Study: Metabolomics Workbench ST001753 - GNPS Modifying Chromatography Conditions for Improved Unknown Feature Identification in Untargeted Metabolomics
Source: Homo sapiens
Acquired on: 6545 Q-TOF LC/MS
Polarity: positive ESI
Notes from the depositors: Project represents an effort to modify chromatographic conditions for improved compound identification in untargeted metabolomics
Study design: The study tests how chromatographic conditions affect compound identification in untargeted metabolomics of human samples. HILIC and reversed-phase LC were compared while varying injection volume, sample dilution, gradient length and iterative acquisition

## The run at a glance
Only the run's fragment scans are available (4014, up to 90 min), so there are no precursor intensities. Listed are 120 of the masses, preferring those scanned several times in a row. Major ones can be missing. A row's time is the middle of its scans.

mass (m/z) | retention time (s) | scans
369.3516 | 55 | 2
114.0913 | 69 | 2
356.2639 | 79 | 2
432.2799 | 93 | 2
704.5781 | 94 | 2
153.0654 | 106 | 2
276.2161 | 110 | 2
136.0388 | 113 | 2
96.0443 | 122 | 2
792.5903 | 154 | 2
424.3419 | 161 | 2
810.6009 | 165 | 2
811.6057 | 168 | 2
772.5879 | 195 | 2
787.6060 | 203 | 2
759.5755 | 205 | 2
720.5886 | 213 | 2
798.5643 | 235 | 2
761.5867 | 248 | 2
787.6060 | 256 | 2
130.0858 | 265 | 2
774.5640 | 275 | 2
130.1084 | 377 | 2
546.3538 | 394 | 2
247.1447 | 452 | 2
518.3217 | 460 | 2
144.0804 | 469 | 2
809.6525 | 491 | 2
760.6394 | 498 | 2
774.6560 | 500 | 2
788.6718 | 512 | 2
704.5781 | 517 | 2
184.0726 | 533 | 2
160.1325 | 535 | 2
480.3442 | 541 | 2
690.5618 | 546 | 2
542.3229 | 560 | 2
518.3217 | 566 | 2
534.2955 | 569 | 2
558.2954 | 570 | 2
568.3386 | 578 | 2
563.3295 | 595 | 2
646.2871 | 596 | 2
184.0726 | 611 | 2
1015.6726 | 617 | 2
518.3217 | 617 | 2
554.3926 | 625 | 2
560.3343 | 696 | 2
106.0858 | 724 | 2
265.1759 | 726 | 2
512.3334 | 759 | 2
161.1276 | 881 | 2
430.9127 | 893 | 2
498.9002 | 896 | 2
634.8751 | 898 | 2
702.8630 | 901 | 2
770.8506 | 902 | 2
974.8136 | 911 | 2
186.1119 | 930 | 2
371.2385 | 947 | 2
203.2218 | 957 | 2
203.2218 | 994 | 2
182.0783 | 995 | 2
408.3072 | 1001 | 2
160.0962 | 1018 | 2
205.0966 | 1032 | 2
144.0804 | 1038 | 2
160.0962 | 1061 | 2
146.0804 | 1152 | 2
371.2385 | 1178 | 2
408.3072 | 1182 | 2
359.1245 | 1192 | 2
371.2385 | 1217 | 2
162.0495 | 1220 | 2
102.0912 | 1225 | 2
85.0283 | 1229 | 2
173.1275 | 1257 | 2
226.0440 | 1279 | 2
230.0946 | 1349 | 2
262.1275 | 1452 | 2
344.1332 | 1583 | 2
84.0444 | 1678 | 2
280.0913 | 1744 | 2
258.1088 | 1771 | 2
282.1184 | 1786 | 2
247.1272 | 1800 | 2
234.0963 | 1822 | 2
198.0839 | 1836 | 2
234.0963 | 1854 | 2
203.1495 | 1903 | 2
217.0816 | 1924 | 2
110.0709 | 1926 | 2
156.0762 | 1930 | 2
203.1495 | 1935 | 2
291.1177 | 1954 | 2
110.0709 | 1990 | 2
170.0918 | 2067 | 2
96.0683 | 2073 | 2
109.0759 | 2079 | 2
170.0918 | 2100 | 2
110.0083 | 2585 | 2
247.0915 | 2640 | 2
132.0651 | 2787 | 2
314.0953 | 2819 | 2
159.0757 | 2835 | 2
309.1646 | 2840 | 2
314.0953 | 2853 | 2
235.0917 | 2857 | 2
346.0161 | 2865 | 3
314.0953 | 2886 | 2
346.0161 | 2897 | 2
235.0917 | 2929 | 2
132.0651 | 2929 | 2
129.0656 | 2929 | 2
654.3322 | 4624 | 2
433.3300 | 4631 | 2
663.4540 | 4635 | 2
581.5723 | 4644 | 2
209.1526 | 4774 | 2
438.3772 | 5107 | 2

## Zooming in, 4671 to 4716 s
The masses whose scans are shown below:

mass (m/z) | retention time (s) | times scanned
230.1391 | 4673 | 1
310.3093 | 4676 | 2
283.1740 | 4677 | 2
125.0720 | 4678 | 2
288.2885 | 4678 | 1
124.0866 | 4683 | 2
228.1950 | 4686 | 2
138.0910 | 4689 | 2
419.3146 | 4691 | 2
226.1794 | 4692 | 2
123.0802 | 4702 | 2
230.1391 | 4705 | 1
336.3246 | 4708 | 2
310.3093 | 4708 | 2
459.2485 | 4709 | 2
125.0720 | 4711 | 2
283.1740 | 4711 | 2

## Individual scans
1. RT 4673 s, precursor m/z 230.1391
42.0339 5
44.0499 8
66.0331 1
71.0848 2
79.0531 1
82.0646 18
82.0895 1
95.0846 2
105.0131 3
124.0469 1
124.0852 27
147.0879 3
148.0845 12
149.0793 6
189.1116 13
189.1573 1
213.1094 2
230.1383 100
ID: Ion formula probably C12H16N5+. This spectrum alone may not be enough to confirm it.

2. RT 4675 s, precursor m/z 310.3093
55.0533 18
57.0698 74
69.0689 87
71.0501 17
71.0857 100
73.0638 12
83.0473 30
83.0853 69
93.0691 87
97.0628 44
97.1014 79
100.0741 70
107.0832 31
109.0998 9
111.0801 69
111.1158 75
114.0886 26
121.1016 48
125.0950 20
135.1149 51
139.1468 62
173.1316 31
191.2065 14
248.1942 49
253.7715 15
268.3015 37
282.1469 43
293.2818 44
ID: Ion formula C20H40NO+; adduct and structure open.
Peak formulas, by exact mass:
  m/z 293.2818 C20H37O+ (loss of NH3)
  m/z 125.0950 C8H13O+
  m/z 121.1016 C9H13+
  m/z 111.1158 C8H15+
  m/z 111.0801 C7H11O+
  m/z 97.1014 C7H13+
  m/z 93.0691 C7H9+
  m/z 83.0853 C6H11+
  m/z 73.0638 C4H9O+
  m/z 71.0857 C5H11+
  m/z 69.0689 C5H9+
  m/z 57.0698 C4H9+
  m/z 55.0533 C4H7+

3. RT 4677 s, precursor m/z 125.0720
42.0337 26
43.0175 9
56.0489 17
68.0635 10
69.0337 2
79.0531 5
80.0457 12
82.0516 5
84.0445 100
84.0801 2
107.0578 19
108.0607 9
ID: Ion formula C6H9N2O+; adduct and structure open.
Peak formulas, by exact mass:
  m/z 84.0445 C4H6NO+ (loss of C2H3N)
  m/z 56.0489 C3H6N+ (loss of C3H3NO)
  m/z 43.0175 C2H3O+ (loss of C4H6N2)
  m/z 42.0337 C2H4N+ (loss of C4H5NO)

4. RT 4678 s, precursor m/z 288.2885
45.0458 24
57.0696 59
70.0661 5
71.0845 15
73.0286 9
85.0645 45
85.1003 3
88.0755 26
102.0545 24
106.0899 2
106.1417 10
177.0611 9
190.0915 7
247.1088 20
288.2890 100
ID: Ion formula C17H38NO2+; adduct and structure open.
Possible structures for C17H34O2 [M+NH4]+ (probability):
  FA 17:0, CCCCCCCCCCCCCCCCC(=O)O 23%
  Methyl hexadecanoate, CCCCCCCCCCCCCCCC(=O)OC 15%
  9,13-dimethylpentadecanoic acid, CCC(C)CCCC(C)CCCCCCCC(=O)O 4%
  something else 58%
Peak formulas, by exact mass:
  m/z 288.2890 precursor
  m/z 88.0755 C4H10NO+
  m/z 85.1003 C6H13+
  m/z 85.0645 C5H9O+
  m/z 73.0286 C3H5O2+
  m/z 71.0845 C5H11+
  m/z 57.0696 C4H9+

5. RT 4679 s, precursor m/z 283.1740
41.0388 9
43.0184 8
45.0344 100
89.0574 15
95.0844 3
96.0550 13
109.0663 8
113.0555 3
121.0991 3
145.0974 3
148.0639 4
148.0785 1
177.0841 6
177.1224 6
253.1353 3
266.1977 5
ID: [M+H]+ of C12H26O7; best candidate, uncertain: Hexaethylene glycol, OCCOCCOCCOCCOCCOCCO. This spectrum alone may not be enough to confirm it.
Possible structures for C12H26O7 [M+H]+ (probability):
  Hexaethylene glycol, OCCOCCOCCOCCOCCOCCO 62%
  something else 38%
Peak formulas, by exact mass:
  m/z 45.0344 C2H5O+
  m/z 43.0184 C2H3O+
  m/z 41.0388 C3H5+

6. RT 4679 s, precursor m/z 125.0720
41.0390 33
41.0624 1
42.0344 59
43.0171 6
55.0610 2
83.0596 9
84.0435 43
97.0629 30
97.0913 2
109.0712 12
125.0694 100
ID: Ion formula C6H9N2O+; adduct and structure open.
Peak formulas, by exact mass:
  m/z 125.0694 precursor
  m/z 84.0435 C4H6NO+ (loss of C2H3N)
  m/z 83.0596 C4H7N2+ (loss of C2H2O)
  m/z 43.0171 C2H3O+ (loss of C4H6N2)
  m/z 42.0344 C2H4N+ (loss of C4H5NO)
  m/z 41.0390 C3H5+ (loss of C3H4N2O)

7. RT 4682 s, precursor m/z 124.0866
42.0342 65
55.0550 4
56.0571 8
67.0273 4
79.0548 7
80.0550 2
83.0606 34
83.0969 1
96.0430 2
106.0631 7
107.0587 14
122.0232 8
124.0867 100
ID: Ion formula C6H10N3+; adduct and structure open.
Peak formulas, by exact mass:
  m/z 124.0867 precursor
  m/z 83.0606 C4H7N2+ (loss of C2H3N)
  m/z 55.0550 C4H7+ (loss of C2H3N3)
  m/z 42.0342 C2H4N+ (loss of C4H6N2)

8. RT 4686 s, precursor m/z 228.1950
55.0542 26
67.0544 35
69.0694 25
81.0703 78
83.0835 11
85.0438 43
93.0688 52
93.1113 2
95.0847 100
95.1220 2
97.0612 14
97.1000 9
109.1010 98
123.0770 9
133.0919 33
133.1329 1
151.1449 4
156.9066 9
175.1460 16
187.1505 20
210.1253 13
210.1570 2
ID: Ion formula C13H26NO2+; adduct and structure open.
Peak formulas, by exact mass:
  m/z 109.1010 C8H13+
  m/z 97.1000 C7H13+
  m/z 95.0847 C7H11+
  m/z 93.0688 C7H9+
  m/z 81.0703 C6H9+
  m/z 69.0694 C5H9+
  m/z 67.0544 C5H7+
  m/z 55.0542 C4H7+

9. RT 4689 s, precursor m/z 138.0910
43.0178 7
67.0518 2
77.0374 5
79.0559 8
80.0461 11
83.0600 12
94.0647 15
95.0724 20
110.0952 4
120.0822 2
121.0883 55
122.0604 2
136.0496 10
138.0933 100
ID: Formula candidates: C8H12NO+ 0.91. The first would be C8H11NO as [M+H]+. Under C8H12NO+: fragment formulas: 110.0952 C7H12N+, 94.0647 C6H8N+, 43.0178 C2H3O+.

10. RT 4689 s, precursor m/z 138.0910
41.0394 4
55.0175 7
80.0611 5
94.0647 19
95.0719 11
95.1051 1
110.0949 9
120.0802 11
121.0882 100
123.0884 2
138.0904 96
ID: Likely formula C8H11NO ([M+H]+, ion C8H12NO+).
Possible structures (probability):
  2,4,6-Trimethylpyridine 1-oxide, Cc1cc(C)[n+]([O-])c(C)c1 as [M+H]+ 25%
  1-hydroxy-2,4,5-trimethylpyridin-1-ium, Cc1cc(C)[n+](O)cc1C as [M]+ 13%
  1-hydroxy-2,3,6-trimethylpyridin-1-ium, Cc1ccc(C)[n+](O)c1C as [M]+ 9%
  1-hydroxy-2,3,4-trimethylpyridin-1-ium, Cc1cc[n+](O)c(C)c1C as [M]+ 7%
  2,3,5-trimethyl-1-oxidopyridin-1-ium, Cc1cc(C)c(C)[n+]([O-])c1 as [M+H]+ 4%
  something else 42%
Peak formulas, by exact mass:
  m/z 138.0904 precursor
  m/z 121.0882 C8H11N+•
  m/z 120.0802 C8H10N+ (loss of H2O)
  m/z 94.0647 C6H8N+ (loss of C2H4O)
  m/z 55.0175 C3H3O+ (loss of C5H9N)
  m/z 41.0394 C3H5+ (loss of C5H7NO)

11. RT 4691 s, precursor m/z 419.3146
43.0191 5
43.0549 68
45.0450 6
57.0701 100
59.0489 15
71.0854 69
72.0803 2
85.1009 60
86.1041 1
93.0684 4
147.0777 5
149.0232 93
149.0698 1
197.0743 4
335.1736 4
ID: Likely formula C26H42O4 ([M+H]+, ion C26H43O4+). Class: Benzene and substituted derivatives.
Peak formulas, by exact mass:
  m/z 149.0232 C8H5O3+
  m/z 85.1009 C6H13+
  m/z 71.0854 C5H11+
  m/z 59.0489 C3H7O+
  m/z 57.0701 C4H9+
  m/z 43.0549 C3H7+

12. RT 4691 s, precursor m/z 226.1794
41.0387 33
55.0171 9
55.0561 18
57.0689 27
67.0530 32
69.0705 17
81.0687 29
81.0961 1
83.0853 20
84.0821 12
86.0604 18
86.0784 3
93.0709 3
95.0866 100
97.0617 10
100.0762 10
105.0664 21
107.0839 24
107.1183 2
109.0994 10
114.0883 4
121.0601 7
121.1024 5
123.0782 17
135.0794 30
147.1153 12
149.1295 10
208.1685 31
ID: Likely formula C13H23NO2 ([M+H]+, ion C13H24NO2+).

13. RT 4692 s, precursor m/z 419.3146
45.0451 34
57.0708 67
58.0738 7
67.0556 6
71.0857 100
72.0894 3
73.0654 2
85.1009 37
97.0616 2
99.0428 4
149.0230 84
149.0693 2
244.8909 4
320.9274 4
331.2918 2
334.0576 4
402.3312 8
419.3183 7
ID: [M+H]+ of C26H42O4; a weak lead is Diisononyl phthalate, CC(C)CCCCCCOC(=O)c1ccccc1C(=O)OCCCCCCC(C)C or something close to it. Class: Benzene and substituted derivatives. This scan alone may not settle the call.
Peak formulas, by exact mass:
  m/z 419.3183 precursor
  m/z 149.0230 C8H5O3+
  m/z 85.1009 C6H13+
  m/z 71.0857 C5H11+

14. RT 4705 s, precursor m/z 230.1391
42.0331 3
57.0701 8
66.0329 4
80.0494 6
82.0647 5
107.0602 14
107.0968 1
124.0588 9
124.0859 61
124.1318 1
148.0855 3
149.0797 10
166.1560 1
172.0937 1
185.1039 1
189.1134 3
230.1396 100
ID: Ion formula C12H16N5+; adduct and structure open. Class: Diazines.
Peak formulas, by exact mass:
  m/z 230.1396 precursor
  m/z 189.1134 C10H13N4+ (loss of C2H3N)
  m/z 124.0859 C6H10N3+
  m/z 107.0602 C6H7N2+
  m/z 82.0647 C5H8N+
  m/z 80.0494 C5H6N+
  m/z 66.0329 C4H4N+
  m/z 57.0701 C4H9+
  m/z 42.0331 C2H4N+

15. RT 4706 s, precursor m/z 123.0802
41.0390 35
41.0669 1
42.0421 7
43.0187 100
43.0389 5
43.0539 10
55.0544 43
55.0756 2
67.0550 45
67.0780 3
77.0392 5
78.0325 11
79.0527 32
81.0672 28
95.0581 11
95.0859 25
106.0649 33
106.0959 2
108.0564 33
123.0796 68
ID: Ion formula C8H11O+; adduct and structure open.
Peak formulas, by exact mass:
  m/z 123.0796 precursor
  m/z 108.0564 C7H8O+•
  m/z 95.0859 C7H11+ (loss of CO)
  m/z 77.0392 C6H5+ (loss of C2H6O)
  m/z 67.0550 C5H7+ (loss of C3H4O)
  m/z 55.0544 C4H7+ (loss of C4H4O)
  m/z 43.0539 C3H7+ (loss of C5H4O)
  m/z 43.0187 C2H3O+ (loss of C6H8)
  m/z 41.0390 C3H5+ (loss of C5H6O)

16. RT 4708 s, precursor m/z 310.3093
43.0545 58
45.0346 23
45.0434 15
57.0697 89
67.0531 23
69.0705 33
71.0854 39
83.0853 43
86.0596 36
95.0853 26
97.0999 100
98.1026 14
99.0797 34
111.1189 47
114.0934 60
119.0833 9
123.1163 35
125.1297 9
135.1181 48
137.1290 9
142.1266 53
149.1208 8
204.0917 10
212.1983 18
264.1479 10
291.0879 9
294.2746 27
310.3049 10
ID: Ion formula C20H40NO+; adduct and structure open.

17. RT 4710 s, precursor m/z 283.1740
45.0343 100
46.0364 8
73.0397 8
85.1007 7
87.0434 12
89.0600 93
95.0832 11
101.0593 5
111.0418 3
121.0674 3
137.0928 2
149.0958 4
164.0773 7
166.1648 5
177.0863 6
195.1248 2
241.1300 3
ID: C12H26O7, seen as [M+H]+; assigned to Hexaethylene glycol, OCCOCCOCCOCCOCCOCCO. Class: Organooxygen compounds.
Possible structures for C12H26O7 [M+H]+ (probability):
  Hexaethylene glycol, OCCOCCOCCOCCOCCOCCO 92%
  something else 8%
Peak formulas, by exact mass:
  m/z 149.0958 C10H13O+
  m/z 101.0593 C5H9O2+
  m/z 89.0600 C4H9O2+
  m/z 87.0434 C4H7O2+
  m/z 85.1007 C6H13+
  m/z 45.0343 C2H5O+

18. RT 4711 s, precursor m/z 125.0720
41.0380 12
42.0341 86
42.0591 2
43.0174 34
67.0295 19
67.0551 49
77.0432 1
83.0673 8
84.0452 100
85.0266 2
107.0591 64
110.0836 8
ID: Ion formula C6H9N2O+; adduct and structure open.
Peak formulas, by exact mass:
  m/z 84.0452 C4H6NO+ (loss of C2H3N)
  m/z 67.0551 C5H7+ (loss of CH2N2O)
  m/z 67.0295 C3H3N2+ (loss of C3H6O)
  m/z 43.0174 C2H3O+ (loss of C4H6N2)
  m/z 42.0341 C2H4N+ (loss of C4H5NO)
  m/z 41.0380 C3H5+ (loss of C3H4N2O)

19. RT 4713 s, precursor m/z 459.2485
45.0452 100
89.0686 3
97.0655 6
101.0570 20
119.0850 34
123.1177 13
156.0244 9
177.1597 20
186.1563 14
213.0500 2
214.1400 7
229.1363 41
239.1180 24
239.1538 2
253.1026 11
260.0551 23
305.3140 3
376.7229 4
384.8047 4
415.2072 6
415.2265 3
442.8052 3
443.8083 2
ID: Low-mass fragments fit 119.0850 C9H11+, 97.0655 C6H9O+.

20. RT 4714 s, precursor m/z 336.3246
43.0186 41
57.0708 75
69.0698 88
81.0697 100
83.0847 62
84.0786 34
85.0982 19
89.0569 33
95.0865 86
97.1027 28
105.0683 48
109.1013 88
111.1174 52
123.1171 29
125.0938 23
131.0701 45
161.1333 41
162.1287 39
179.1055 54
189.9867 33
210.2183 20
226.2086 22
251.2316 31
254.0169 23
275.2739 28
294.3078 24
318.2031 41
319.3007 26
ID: Ion formula probably C22H42NO+.

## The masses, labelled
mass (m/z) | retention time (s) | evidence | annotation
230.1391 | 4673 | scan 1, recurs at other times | tentatively C12H16N5+ (perhaps background, or a peak's tail)
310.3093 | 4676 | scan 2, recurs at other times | C20H40NO+ (perhaps background, or a peak's tail)
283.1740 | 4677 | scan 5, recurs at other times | tentatively Hexaethylene glycol, C12H26O7 [M+H]+, usually a lab contaminant (perhaps background, or a peak's tail)
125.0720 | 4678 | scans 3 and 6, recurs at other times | C6H9N2O+ (perhaps background, or a peak's tail)
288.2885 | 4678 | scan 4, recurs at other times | C17H38NO2+ (perhaps background, or a peak's tail)
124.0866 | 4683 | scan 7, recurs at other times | C6H10N3+ (perhaps background, or a peak's tail)
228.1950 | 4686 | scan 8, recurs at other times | C13H26NO2+ (perhaps background, or a peak's tail)
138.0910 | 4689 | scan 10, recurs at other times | probably C8H11NO [M+H]+ (perhaps background, or a peak's tail)
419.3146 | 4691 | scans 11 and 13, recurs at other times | tentatively Diisononyl phthalate or an isomer, C26H42O4 [M+H]+, usually a lab contaminant (perhaps background, or a peak's tail)
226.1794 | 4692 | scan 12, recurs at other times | probably C13H23NO2 [M+H]+ (perhaps background, or a peak's tail)
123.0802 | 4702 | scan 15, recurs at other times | C8H11O+ (perhaps background, or a peak's tail)
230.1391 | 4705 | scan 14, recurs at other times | C12H16N5+ (perhaps background, or a peak's tail)
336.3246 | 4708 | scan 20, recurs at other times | tentatively C22H42NO+ (perhaps background, or a peak's tail)
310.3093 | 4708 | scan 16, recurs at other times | probably C20H40NO+ (perhaps background, or a peak's tail)
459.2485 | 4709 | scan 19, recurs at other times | not assigned (perhaps background, or a peak's tail)
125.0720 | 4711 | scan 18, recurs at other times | C6H9N2O+ (perhaps background, or a peak's tail)
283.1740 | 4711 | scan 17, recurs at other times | Hexaethylene glycol, C12H26O7 [M+H]+, usually a lab contaminant (perhaps background, or a peak's tail)